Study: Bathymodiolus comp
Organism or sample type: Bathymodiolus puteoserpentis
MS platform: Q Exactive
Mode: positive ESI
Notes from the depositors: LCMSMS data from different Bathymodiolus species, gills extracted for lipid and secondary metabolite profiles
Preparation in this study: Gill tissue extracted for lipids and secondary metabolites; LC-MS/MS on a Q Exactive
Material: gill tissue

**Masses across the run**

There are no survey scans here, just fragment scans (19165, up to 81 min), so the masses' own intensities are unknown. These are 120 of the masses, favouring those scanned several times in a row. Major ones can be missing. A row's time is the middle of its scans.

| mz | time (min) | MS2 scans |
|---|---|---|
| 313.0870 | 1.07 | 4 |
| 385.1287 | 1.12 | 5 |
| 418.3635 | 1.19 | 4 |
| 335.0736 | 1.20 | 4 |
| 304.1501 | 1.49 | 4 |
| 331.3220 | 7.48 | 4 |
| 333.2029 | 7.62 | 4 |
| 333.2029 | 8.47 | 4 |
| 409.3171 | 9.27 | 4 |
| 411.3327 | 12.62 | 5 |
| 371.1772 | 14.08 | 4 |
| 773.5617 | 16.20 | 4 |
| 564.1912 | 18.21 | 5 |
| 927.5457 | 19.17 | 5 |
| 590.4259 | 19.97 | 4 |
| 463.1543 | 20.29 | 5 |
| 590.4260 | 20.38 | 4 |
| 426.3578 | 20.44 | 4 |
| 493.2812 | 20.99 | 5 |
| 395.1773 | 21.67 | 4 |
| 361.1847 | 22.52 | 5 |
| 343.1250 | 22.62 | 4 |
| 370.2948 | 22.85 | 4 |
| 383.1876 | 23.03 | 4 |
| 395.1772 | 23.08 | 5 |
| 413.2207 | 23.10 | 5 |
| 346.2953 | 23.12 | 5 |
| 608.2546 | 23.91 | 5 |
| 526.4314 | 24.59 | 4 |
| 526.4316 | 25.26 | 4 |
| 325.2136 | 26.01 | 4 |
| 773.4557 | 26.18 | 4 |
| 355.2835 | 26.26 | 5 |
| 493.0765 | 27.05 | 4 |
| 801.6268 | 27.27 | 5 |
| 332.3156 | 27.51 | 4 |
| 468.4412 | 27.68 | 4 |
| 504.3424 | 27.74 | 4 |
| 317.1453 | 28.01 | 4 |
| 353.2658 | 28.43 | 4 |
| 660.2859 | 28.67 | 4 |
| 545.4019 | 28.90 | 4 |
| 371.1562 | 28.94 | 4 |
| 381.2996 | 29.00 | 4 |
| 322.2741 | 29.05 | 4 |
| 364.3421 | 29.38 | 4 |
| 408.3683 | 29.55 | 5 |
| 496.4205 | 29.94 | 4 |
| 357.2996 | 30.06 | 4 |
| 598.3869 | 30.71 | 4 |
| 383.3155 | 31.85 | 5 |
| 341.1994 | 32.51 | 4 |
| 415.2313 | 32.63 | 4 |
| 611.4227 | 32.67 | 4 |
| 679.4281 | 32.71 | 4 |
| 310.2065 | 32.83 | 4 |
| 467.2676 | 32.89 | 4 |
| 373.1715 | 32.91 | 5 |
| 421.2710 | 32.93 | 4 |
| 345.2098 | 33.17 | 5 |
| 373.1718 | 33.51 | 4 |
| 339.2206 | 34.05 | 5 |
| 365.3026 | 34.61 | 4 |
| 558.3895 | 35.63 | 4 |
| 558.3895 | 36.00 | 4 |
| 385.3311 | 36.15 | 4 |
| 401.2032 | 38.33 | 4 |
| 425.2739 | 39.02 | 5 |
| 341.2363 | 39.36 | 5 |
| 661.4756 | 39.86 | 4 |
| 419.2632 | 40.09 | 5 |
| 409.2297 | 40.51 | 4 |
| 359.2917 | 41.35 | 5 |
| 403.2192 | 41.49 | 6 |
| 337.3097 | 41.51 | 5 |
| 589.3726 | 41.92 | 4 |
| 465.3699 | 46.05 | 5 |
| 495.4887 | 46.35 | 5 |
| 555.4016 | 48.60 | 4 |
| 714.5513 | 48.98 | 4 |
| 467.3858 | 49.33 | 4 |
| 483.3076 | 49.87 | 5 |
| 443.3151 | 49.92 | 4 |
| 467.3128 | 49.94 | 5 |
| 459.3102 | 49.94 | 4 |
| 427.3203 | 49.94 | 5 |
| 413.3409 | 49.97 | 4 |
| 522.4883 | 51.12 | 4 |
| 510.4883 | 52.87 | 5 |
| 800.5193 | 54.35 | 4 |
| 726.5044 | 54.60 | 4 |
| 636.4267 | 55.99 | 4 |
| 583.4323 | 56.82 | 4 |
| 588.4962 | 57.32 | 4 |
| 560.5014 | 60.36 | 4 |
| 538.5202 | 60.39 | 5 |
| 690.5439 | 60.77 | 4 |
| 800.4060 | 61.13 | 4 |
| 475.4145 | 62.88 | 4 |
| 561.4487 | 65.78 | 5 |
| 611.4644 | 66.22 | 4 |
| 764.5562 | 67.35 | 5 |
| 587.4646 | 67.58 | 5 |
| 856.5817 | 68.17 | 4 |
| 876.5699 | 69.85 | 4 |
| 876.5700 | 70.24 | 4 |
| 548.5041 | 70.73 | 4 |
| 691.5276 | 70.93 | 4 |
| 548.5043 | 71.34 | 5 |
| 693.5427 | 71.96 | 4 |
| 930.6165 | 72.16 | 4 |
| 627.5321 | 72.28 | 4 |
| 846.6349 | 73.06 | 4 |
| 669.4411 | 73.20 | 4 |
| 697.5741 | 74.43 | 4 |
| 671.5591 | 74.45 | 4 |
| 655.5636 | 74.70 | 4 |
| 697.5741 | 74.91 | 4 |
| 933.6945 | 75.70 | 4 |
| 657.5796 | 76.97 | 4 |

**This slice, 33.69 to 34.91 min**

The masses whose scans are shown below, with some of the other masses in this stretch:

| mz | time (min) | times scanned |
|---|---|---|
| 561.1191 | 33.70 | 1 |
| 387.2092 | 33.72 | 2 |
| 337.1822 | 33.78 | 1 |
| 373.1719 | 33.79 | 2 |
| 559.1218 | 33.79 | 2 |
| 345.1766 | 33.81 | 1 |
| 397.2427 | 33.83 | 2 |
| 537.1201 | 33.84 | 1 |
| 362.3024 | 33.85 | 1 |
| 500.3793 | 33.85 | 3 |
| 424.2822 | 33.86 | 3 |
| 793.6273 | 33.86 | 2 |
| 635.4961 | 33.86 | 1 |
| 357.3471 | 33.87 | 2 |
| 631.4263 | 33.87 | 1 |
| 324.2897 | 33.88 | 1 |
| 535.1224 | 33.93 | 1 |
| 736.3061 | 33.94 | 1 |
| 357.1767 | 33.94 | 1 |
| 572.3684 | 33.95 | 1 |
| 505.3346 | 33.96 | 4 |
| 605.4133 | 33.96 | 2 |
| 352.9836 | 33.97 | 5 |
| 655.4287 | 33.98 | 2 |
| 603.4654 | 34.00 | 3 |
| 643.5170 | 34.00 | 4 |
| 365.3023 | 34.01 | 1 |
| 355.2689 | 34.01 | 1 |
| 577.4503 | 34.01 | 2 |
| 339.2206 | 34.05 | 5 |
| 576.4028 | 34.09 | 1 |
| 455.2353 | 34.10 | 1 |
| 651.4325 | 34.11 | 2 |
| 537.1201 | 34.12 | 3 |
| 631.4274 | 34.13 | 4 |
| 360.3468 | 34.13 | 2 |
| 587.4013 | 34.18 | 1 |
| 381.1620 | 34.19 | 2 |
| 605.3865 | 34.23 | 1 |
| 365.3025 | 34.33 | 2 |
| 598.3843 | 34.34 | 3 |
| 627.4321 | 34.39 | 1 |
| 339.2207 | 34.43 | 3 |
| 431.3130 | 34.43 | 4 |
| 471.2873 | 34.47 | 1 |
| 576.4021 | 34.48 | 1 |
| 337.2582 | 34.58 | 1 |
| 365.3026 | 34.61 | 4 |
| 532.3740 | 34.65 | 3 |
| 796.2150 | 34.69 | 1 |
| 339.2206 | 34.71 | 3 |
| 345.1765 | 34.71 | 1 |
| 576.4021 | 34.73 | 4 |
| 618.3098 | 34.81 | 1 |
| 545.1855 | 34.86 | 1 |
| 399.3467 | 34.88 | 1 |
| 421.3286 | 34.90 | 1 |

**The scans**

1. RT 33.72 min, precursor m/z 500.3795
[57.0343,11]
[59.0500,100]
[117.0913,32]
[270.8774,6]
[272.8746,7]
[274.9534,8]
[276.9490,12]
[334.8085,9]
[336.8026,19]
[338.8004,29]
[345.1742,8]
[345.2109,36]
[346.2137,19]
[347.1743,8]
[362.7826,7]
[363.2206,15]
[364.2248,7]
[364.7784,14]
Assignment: Ion formula probably C24H54NO9+. This scan alone may not settle the call.

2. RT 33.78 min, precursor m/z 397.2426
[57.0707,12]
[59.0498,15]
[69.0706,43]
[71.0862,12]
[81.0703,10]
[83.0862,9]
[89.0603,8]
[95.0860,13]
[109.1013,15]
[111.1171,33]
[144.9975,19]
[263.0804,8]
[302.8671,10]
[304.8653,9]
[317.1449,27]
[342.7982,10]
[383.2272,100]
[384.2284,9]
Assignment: Fragments with one fitting formula: 111.1171 C8H15+, 109.1013 C8H13+, 95.0860 C7H11+, 89.0603 C4H9O2+, 83.0862 C6H11+, 81.0703 C6H9+, 71.0862 C5H11+, 69.0706 C5H9+, 59.0498 C3H7O+. Formula: undetermined. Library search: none.

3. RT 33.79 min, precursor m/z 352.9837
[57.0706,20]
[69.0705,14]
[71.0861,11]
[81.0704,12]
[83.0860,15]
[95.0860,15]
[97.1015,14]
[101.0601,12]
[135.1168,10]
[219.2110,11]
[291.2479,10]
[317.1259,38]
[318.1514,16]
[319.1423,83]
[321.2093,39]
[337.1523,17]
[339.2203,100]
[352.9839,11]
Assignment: Fragments with one fitting formula: 135.1168 C10H15+, 101.0601 C5H9O2+, 97.1015 C7H13+, 95.0860 C7H11+, 83.0860 C6H11+, 81.0704 C6H9+, 71.0861 C5H11+, 69.0705 C5H9+. Formula: undetermined. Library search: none.

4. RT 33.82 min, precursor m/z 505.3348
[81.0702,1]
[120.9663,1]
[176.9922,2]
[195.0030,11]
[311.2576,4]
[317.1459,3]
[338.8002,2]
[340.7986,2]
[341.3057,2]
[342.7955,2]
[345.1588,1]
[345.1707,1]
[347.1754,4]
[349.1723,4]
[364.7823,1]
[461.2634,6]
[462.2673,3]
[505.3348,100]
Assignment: Ion formula probably C24H50NaO9+. Another ion of the same compound would help confirm this.

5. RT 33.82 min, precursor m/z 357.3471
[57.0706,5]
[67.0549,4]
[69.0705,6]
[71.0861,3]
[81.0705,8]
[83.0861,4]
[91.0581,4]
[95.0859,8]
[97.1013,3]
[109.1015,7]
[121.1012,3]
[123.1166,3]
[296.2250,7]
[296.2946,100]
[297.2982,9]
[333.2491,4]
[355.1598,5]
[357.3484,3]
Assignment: Ion formula probably C21H45N2O2+. This spectrum alone may not be enough to confirm it.

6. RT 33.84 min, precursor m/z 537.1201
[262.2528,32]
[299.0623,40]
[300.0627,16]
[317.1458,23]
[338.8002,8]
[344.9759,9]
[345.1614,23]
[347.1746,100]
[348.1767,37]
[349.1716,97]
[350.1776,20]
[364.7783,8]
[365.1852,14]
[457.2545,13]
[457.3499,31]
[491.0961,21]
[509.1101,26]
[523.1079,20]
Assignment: Formula: undetermined. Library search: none.

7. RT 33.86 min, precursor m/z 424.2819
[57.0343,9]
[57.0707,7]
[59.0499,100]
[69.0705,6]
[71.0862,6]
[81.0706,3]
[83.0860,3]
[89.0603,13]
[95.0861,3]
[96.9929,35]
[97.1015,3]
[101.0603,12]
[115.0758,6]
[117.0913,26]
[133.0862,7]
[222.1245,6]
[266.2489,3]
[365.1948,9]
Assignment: Fragments with one fitting formula: 133.0862 C6H13O3+, 117.0913 C6H13O2+, 115.0758 C6H11O2+, 101.0603 C5H9O2+, 89.0603 C4H9O2+, 71.0862 C5H11+, 69.0705 C5H9+. Formula: undetermined. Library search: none.

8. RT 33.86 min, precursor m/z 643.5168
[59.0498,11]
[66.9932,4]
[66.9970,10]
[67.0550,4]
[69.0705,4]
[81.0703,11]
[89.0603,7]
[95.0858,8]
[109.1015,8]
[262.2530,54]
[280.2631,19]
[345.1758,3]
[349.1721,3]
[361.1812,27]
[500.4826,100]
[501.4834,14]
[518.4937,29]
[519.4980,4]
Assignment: [M+H]+ of C36H71N2O5P; a weak lead is CCCCCCCCCC=CCCC=CC(O)C(COP(=O)(O)CCN)NC(=O)CCCCCCCCCCCCCCC or something close to it. Estimated probability 0.52. Likely class: Sphingolipids.
Ranked candidates for C36H71N2O5P [M+H]+: CCCCCCCCCC=CCCC=CC(O)C(COP(=O)(O)CCN)NC(=O)CCCCCCCCCCCCCCC (0.37); not listed (0.63)
Peak formulas, by exact mass: 59.0498 = C3H7O+; 81.0703 = C6H9+; 95.0858 = C7H11+; 109.1015 = C8H13+; 262.2530 = C18H32N+; 500.4826 = C34H62NO+; 518.4937 = C34H64NO2+

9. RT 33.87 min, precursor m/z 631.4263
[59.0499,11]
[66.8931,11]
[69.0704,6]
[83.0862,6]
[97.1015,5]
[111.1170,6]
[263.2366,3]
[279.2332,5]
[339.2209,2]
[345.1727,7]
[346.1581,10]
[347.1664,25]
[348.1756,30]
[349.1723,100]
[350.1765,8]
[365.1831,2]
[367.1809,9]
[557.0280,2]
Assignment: Fragments with one fitting formula: 111.1170 C8H15+, 97.1015 C7H13+, 83.0862 C6H11+, 69.0704 C5H9+. Formula: undetermined. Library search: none.

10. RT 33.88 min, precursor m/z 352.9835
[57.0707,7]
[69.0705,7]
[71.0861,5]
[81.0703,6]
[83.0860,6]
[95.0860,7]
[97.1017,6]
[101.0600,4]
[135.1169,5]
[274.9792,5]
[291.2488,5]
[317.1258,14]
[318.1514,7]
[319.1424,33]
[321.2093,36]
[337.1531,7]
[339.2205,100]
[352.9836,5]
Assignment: Fragments with one fitting formula: 97.1017 C7H13+, 95.0860 C7H11+, 83.0860 C6H11+, 81.0703 C6H9+, 71.0861 C5H11+, 69.0705 C5H9+. Formula: undetermined. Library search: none.

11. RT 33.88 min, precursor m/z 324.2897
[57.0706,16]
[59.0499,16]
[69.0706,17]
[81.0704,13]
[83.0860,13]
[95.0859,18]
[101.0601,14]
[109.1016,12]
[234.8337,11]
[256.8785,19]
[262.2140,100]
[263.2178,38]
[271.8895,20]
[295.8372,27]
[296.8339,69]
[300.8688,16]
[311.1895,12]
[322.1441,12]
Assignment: Ion formula probably C20H38NO2+.

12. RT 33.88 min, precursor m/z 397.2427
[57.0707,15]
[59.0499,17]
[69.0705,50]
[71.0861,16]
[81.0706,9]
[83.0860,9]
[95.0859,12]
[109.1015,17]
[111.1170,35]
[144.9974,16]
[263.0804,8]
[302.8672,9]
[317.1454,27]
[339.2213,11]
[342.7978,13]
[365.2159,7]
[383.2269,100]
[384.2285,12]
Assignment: Fragments with one fitting formula: 111.1170 C8H15+, 109.1015 C8H13+, 95.0859 C7H11+, 83.0860 C6H11+, 81.0706 C6H9+, 71.0861 C5H11+, 69.0705 C5H9+. Formula: undetermined. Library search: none.

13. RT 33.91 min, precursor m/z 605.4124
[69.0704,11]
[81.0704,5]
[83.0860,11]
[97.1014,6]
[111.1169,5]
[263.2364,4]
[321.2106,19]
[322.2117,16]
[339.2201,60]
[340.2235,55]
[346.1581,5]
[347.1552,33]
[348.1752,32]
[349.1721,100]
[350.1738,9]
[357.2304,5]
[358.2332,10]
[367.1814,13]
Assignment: Fragments with one fitting formula: 111.1169 C8H15+, 97.1014 C7H13+, 83.0860 C6H11+, 69.0704 C5H9+. Formula: undetermined. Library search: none.

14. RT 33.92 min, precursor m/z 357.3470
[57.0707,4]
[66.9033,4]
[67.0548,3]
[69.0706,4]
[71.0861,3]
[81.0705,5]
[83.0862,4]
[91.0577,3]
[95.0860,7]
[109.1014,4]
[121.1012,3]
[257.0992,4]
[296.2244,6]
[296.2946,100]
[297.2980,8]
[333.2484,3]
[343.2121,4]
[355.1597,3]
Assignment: Ion formula probably C21H45N2O2+.

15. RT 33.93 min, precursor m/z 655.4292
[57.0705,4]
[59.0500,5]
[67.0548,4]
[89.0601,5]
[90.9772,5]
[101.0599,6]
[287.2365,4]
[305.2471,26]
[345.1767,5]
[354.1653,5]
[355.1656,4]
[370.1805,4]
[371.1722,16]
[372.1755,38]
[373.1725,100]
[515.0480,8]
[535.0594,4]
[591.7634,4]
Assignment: Fragments with one fitting formula: 101.0599 C5H9O2+, 89.0601 C4H9O2+. Formula: undetermined. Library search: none.

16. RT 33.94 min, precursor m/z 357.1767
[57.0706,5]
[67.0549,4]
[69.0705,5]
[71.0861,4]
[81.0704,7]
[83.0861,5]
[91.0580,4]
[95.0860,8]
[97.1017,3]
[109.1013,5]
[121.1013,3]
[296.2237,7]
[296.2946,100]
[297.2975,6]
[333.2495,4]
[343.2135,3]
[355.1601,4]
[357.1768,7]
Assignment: Ion formula probably C25H26P+. May be an in-source fragment. Much of the strong signal is not assigned to this ion.

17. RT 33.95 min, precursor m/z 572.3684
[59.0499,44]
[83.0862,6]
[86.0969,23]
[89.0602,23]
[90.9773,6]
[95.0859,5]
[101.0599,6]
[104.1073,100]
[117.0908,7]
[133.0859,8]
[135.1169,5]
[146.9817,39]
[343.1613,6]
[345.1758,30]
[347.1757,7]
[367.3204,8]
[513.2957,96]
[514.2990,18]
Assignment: C28H56NNaO7P+; most likely C28H56NO7P as [M+Na]+. No structure assigned. Estimated probability 0.97. Likely class: Glycerophospholipids.
Peak formulas, by exact mass: 59.0499 = C3H7O+; 83.0862 = C6H11+; 86.0969 = C5H12N+; 95.0859 = C7H11+; 101.0599 = C5H9O2+; 104.1073 = C5H14NO+; 117.0908 = C6H13O2+; 135.1169 = C10H15+; 146.9817 = C2H5NaO4P+; 367.3204 = C21H44NaO3+; 513.2957 = C25H47NaO7P+ (C3H9N lost)

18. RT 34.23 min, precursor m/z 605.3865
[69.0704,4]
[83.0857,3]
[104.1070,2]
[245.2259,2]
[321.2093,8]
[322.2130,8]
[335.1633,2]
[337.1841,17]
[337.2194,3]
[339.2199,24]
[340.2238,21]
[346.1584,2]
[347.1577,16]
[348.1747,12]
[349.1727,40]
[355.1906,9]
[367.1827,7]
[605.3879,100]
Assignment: Fragments with one fitting formula: 104.1070 C5H14NO+, 83.0857 C6H11+, 69.0704 C5H9+. Formula: undetermined. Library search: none.

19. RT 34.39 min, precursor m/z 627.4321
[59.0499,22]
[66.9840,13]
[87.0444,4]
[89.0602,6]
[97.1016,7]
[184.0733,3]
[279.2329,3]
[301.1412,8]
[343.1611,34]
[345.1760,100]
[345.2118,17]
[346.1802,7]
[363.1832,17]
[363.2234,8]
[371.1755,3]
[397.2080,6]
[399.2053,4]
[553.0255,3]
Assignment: Fragments with one fitting formula: 97.1016 C7H13+, 89.0602 C4H9O2+. Formula: undetermined. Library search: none.

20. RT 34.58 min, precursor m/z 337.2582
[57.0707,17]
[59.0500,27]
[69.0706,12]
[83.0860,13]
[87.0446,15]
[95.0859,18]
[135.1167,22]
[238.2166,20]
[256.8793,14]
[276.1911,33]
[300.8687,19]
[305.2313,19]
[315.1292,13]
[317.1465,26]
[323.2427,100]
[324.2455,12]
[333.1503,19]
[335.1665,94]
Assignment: Fragments with one fitting formula: 95.0859 C7H11+, 87.0446 C4H7O2+, 83.0860 C6H11+, 69.0706 C5H9+. Formula: undetermined. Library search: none.

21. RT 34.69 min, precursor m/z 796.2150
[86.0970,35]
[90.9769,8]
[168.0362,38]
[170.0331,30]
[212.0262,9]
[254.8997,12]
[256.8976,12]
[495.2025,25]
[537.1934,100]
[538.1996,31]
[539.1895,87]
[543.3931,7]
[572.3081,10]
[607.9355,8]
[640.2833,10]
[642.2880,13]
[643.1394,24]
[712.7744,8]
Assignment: Fragments with one fitting formula: 86.0970 C5H12N+. Formula: undetermined. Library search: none.

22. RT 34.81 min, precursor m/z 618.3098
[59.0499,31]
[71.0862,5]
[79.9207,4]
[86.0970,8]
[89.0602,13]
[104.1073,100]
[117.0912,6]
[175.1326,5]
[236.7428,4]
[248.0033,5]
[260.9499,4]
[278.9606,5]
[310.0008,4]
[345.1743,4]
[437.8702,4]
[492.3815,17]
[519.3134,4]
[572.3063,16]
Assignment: Neutral losses: CH2O2 to 572.3063. Fragments with one fitting formula: 117.0912 C6H13O2+, 104.1073 C5H14NO+, 89.0602 C4H9O2+, 86.0970 C5H12N+. Formula: undetermined. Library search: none.

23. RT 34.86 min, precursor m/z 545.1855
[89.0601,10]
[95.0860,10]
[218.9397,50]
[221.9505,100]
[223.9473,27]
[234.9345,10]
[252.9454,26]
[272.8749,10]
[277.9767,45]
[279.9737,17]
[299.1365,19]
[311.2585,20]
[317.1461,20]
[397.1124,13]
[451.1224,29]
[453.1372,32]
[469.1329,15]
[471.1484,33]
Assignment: Fragments with one fitting formula: 95.0860 C7H11+, 89.0601 C4H9O2+. Formula: undetermined. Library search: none.

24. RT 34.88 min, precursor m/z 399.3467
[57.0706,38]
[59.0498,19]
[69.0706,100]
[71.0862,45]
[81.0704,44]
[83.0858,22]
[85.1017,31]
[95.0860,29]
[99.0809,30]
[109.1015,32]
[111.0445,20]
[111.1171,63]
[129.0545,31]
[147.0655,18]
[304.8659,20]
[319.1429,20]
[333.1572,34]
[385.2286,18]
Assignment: C24H47O4+; most likely C24H46O4 as [M+H]+. No structure assigned. Estimated probability 1.00.
Ranked candidates for C24H46O4 [M+H]+: Dilauroyl peroxide, CCCCCCCCCCCC(=O)OOC(=O)CCCCCCCCCCC (0.17); 6-(16-methylheptadecoxy)-6-oxohexanoic acid, CC(C)CCCCCCCCCCCCCCCOC(=O)CCCCC(=O)O (0.07); not listed (0.76)
Peak formulas, by exact mass: 57.0706 = C4H9+; 59.0498 = C3H7O+; 69.0706 = C5H9+; 71.0862 = C5H11+; 81.0704 = C6H9+; 83.0858 = C6H11+; 85.1017 = C6H13+; 95.0860 = C7H11+; 99.0809 = C6H11O+; 109.1015 = C8H13+; 111.0445 = C6H7O2+; 111.1171 = C8H15+; 129.0545 = C6H9O3+; 147.0655 = C6H11O4+

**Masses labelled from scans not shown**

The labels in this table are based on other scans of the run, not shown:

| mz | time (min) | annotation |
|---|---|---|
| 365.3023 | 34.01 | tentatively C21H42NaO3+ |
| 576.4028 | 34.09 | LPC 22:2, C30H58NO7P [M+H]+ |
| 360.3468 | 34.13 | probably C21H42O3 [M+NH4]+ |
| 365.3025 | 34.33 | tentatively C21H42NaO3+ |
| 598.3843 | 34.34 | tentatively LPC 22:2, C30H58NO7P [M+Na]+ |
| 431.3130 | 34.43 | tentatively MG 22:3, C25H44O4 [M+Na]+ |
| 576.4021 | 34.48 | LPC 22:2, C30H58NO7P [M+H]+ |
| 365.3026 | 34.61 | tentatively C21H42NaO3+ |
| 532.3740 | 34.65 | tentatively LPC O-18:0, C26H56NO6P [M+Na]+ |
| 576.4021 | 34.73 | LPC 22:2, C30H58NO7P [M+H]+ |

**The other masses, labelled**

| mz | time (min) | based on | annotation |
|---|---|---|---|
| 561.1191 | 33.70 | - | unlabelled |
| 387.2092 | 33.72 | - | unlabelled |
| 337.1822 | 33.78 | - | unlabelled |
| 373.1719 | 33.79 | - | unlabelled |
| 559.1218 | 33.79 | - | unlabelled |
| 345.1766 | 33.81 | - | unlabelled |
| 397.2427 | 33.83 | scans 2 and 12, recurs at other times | unlabelled (perhaps background, or a peak's tail) |
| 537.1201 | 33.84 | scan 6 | unlabelled |
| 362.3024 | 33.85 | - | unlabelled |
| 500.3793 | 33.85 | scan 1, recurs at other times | tentatively C24H54NO9+ (perhaps background, or a peak's tail) |
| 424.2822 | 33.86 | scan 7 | unlabelled |
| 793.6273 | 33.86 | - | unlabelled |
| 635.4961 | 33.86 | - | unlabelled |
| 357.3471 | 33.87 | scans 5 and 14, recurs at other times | tentatively C21H45N2O2+ (perhaps background, or a peak's tail) |
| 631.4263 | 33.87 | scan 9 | unlabelled |
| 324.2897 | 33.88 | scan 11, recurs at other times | tentatively C20H38NO2+ (perhaps background, or a peak's tail) |
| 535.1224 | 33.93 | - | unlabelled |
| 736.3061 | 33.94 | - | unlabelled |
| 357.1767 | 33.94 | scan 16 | tentatively C25H26P+ (the spectrum may be mixed) |
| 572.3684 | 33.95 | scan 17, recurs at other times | probably C28H56NO7P [M+Na]+ (perhaps background, or a peak's tail) |
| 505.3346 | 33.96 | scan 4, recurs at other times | tentatively C24H50NaO9+ (perhaps background, or a peak's tail) |
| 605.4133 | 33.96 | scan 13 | unlabelled |
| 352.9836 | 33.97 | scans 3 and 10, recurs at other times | unlabelled (perhaps background, or a peak's tail) |
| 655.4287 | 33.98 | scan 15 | unlabelled |
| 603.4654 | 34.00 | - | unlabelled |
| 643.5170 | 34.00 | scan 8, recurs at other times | tentatively CCCCCCCCCC=CCCC=CC(O)C(COP(=O)(O)CCN)NC(=O)CCCCCCCCCCCCCCC or an isomer, C36H71N2O5P [M+H]+ (perhaps background, or a peak's tail) |
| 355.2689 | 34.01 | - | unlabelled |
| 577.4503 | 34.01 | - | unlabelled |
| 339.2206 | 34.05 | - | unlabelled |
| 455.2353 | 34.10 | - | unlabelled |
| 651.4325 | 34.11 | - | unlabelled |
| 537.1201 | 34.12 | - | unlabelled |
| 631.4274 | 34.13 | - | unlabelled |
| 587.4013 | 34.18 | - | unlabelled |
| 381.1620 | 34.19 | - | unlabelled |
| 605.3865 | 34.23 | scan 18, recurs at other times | unlabelled (perhaps background, or a peak's tail) |
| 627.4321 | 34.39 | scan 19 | unlabelled |
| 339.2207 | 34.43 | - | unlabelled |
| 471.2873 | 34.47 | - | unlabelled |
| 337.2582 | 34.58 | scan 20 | unlabelled |
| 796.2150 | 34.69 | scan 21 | unlabelled |
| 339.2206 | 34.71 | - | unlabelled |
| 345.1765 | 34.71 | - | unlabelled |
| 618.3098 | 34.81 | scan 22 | unlabelled |
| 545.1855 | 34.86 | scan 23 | unlabelled |
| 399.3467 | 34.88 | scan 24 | probably C24H46O4 [M+H]+ |
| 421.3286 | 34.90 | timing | probably [M+Na]+ of the molecule that gives 399.3467 (C24H46O4) |

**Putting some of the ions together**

- At 34.88 min, 2 masses probably come from one molecule, C24H46O4: 399.3467 [M+H]+ and 421.3286 [M+Na]+.